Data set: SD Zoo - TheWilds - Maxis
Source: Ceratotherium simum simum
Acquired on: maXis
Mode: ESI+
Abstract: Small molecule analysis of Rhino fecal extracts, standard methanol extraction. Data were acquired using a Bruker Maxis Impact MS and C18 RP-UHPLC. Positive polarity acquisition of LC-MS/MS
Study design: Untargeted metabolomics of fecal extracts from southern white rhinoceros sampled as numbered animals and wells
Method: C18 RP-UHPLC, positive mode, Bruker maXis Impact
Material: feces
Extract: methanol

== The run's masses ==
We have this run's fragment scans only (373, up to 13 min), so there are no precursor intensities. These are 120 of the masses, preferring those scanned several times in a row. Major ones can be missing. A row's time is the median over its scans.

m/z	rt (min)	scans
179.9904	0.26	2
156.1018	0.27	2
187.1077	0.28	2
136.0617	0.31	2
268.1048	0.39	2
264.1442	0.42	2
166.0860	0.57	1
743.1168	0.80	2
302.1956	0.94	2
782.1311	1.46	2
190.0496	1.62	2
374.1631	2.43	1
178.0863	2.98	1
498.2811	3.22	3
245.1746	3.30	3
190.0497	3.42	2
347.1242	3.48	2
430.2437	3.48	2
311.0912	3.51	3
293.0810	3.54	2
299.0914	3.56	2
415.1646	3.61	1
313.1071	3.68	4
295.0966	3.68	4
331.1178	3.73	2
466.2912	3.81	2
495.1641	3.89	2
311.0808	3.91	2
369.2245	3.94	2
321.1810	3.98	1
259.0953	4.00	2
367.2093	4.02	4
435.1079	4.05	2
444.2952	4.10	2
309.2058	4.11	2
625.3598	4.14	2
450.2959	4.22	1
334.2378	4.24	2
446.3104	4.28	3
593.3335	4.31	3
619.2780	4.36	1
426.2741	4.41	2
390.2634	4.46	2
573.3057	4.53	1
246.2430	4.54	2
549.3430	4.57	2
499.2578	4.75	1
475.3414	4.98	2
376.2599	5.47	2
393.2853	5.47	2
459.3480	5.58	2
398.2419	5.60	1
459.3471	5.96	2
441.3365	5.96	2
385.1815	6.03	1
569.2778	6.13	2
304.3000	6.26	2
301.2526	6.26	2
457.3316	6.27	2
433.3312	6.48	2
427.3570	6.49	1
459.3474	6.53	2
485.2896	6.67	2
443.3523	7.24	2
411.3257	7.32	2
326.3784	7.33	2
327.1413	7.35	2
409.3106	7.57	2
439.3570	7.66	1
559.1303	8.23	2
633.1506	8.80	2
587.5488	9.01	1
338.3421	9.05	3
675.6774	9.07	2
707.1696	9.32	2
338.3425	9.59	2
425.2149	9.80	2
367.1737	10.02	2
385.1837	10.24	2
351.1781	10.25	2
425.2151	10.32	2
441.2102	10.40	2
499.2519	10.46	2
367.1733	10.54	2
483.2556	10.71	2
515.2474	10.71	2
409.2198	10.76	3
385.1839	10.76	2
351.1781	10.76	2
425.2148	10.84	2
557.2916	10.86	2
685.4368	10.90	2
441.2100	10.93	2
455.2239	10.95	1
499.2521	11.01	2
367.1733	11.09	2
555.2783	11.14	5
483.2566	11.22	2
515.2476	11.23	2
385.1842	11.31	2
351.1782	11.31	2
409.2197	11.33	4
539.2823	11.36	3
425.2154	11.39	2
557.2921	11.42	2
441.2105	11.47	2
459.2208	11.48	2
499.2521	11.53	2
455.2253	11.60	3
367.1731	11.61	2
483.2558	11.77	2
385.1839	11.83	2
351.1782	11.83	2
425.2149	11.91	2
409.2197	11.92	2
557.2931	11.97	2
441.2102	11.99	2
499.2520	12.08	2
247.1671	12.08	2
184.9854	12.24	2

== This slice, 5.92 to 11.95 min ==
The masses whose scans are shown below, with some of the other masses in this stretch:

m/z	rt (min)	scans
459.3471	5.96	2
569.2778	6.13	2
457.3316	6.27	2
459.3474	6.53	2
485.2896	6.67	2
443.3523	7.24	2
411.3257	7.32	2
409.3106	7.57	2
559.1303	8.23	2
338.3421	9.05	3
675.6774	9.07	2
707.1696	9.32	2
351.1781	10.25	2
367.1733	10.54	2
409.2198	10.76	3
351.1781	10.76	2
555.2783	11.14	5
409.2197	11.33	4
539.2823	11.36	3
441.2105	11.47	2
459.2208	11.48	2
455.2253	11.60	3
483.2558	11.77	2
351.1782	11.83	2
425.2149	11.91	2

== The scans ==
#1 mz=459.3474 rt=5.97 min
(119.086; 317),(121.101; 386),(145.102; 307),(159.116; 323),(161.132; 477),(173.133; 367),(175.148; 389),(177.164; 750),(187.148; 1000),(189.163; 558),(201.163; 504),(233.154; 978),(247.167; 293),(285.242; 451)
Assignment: Ion C29H47O4+, likely [M+H]+ of C29H46O4; structure open. (p = 0.98). Class: Prenol lipids.
Annotated peaks:
- 119.086 = C9H11+
- 121.101 = C9H13+
- 145.102 = C11H13+
- 159.116 = C12H15+
- 161.132 = C12H17+
- 173.133 = C13H17+
- 175.148 = C13H19+
- 177.164 = C13H21+
- 187.148 = C14H19+
- 189.163 = C14H21+
- 201.163 = C15H21+
- 233.154 = C15H21O2+
- 285.242 = C17H33O3+

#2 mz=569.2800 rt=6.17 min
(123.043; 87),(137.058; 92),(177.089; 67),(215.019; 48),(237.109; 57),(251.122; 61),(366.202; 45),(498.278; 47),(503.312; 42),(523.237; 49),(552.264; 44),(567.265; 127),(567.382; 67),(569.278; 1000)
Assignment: Best formula C28H34F2N8O3 as [M+H]+; not identified further.
Annotated peaks:
- 251.122 = C18H16F+
- 498.278 = C26H34F2N7O+ (loss of C2HNO2)
- 523.237 = C26H29F2N8O2+ (loss of C2H6O)
- 569.278 = C28H35F2N8O3+ precursor

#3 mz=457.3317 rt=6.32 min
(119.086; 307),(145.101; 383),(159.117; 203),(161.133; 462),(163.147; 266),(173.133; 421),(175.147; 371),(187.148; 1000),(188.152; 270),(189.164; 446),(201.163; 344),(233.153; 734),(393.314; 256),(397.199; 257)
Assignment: Ion C29H45O4+, likely [M+H]+ of C29H44O4; structure open. (p = 0.84).
Annotated peaks:
- 119.086 = C9H11+
- 145.101 = C11H13+
- 159.117 = C12H15+
- 161.133 = C12H17+
- 173.133 = C13H17+
- 187.148 = C14H19+
- 189.164 = C14H21+
- 201.163 = C15H21+
- 233.153 = C15H21O2+
- 393.314 = C28H41O+ (loss of CH2O2 + H2O)
Ranked candidates for C29H44O4 [M+H]+:
- 30-Norhederagenin, C=C1CCC2(C(=O)O)CCC3(C)C(=CCC4C5(C)CCC(O)C(C)(CO)C5CCC43C)C2C1 (0.19)
- CC1CCCC2(C(=O)O)CCC3(C)C(=CCC4C5(C)CC(O)C(=O)C(C)(C)C5CCC43C)C12 (0.04)
- not listed (0.77)

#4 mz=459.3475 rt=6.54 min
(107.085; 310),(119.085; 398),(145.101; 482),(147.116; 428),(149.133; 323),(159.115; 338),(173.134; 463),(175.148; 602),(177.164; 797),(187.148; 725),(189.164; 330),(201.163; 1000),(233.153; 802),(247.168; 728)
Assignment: Ion C29H47O4+, likely [M+H]+ of C29H46O4; structure open. (p = 0.97). Class: Prenol lipids.
Annotated peaks:
- 107.085 = C8H11+
- 119.085 = C9H11+
- 145.101 = C11H13+
- 147.116 = C11H15+
- 149.133 = C11H17+
- 175.148 = C13H19+
- 177.164 = C13H21+
- 187.148 = C14H19+
- 189.164 = C14H21+
- 201.163 = C15H21+
- 233.153 = C15H21O2+

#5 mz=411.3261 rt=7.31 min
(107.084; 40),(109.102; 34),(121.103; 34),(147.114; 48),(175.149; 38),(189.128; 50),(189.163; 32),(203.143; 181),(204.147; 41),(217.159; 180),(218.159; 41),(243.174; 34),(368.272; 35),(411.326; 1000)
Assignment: Composition C28H43O2+; not identified further. (p = 0.99).
Annotated peaks:
- 109.102 = C8H13+
- 175.149 = C13H19+
- 189.128 = C13H17O+
- 189.163 = C14H21+
- 203.143 = C14H19O+
- 217.159 = C15H21O+
- 243.174 = C17H23O+
- 368.272 = C25H36O2+•
- 411.326 = C28H43O2+ precursor

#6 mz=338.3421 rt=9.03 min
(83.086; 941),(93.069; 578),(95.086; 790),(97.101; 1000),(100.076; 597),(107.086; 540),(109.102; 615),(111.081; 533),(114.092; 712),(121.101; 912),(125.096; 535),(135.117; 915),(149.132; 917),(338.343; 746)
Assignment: Composition C22H44NO+; not identified further. (p = 1.00). Class: Fatty Acyls.
Annotated peaks:
- 83.086 = C6H11+
- 93.069 = C7H9+
- 95.086 = C7H11+
- 97.101 = C7H13+
- 100.076 = C5H10NO+
- 107.086 = C8H11+
- 109.102 = C8H13+
- 111.081 = C7H11O+
- 114.092 = C6H12NO+
- 121.101 = C9H13+
- 125.096 = C8H13O+
- 135.117 = C10H15+
- 149.132 = C11H17+
- 338.343 = C22H44NO+ precursor

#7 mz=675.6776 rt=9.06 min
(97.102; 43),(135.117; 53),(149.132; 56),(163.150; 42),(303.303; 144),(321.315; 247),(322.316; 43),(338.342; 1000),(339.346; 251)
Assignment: Composition C44H87N2O2+; not identified further. (p = 0.99). Class: Fatty Acyls.
Annotated peaks:
- 97.102 = C7H13+
- 135.117 = C10H15+
- 149.132 = C11H17+
- 303.303 = C22H39+
- 321.315 = C22H41O+
- 338.342 = C22H44NO+

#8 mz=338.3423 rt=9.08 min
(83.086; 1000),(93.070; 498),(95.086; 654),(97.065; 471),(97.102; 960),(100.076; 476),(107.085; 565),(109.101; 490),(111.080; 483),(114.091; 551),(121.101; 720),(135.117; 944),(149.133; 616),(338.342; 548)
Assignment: Composition C22H44NO+; not identified further. (p = 1.00). Class: Fatty Acyls.
Annotated peaks:
- 83.086 = C6H11+
- 93.070 = C7H9+
- 95.086 = C7H11+
- 97.065 = C6H9O+
- 97.102 = C7H13+
- 100.076 = C5H10NO+
- 107.085 = C8H11+
- 109.101 = C8H13+
- 111.080 = C7H11O+
- 114.091 = C6H12NO+
- 121.101 = C9H13+
- 135.117 = C10H15+
- 149.133 = C11H17+
- 338.342 = C22H44NO+ precursor

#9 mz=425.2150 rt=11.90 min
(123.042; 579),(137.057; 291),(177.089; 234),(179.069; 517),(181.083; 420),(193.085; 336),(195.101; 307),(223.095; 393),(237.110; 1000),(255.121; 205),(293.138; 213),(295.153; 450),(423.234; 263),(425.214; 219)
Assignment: Ion C20H34NaO8+, likely [M+Na]+ of C20H34O8; structure open. (p = 0.90).
Annotated peaks:
- 137.057 = C6H10NaO2+
- 177.089 = C9H14NaO2+
- 181.083 = C8H14NaO3+
- 195.101 = C11H15O3+
- 223.095 = C10H16NaO4+
- 237.110 = C11H18NaO4+
- 255.121 = C11H20NaO5+
- 295.153 = C16H23O5+
- 425.214 = C20H34NaO8+ precursor

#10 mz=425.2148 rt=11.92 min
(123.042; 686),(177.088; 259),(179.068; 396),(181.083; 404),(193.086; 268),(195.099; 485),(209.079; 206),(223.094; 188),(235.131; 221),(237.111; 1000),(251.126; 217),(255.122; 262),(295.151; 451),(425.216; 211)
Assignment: Ion C20H34NaO8+, likely [M+Na]+ of C20H34O8; structure open. (p = 0.91).
Annotated peaks:
- 177.088 = C9H14NaO2+
- 179.068 = C8H12NaO3+
- 181.083 = C8H14NaO3+
- 193.086 = C11H13O3+
- 195.099 = C9H16NaO3+
- 209.079 = C9H14NaO4+
- 223.094 = C10H16NaO4+
- 235.131 = C12H20NaO3+
- 237.111 = C11H18NaO4+
- 251.126 = C12H20NaO4+
- 255.122 = C13H19O5+
- 295.151 = C14H24NaO5+
- 425.216 = C20H34NaO8+ precursor

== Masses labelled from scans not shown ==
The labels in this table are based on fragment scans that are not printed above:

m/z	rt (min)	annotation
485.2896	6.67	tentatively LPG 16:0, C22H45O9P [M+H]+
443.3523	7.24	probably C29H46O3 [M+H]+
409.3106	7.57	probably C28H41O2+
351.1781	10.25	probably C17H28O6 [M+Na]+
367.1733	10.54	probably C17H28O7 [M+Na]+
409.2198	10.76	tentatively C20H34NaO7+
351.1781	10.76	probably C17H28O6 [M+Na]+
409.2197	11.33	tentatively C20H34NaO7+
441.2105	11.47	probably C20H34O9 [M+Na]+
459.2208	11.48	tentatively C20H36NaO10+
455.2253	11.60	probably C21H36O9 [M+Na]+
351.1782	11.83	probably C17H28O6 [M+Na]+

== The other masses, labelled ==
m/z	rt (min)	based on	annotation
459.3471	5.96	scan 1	probably C29H46O4 [M+H]+
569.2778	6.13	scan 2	probably C28H34F2N8O3 [M+H]+
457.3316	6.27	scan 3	probably C29H44O4 [M+H]+
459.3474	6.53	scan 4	probably C29H46O4 [M+H]+
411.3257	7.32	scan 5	C28H43O2+
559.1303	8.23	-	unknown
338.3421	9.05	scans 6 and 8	C22H44NO+
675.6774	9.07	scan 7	C44H87N2O2+
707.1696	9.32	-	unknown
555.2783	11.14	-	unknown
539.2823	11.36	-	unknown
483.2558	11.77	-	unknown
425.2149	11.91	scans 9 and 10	probably C20H34O8 [M+Na]+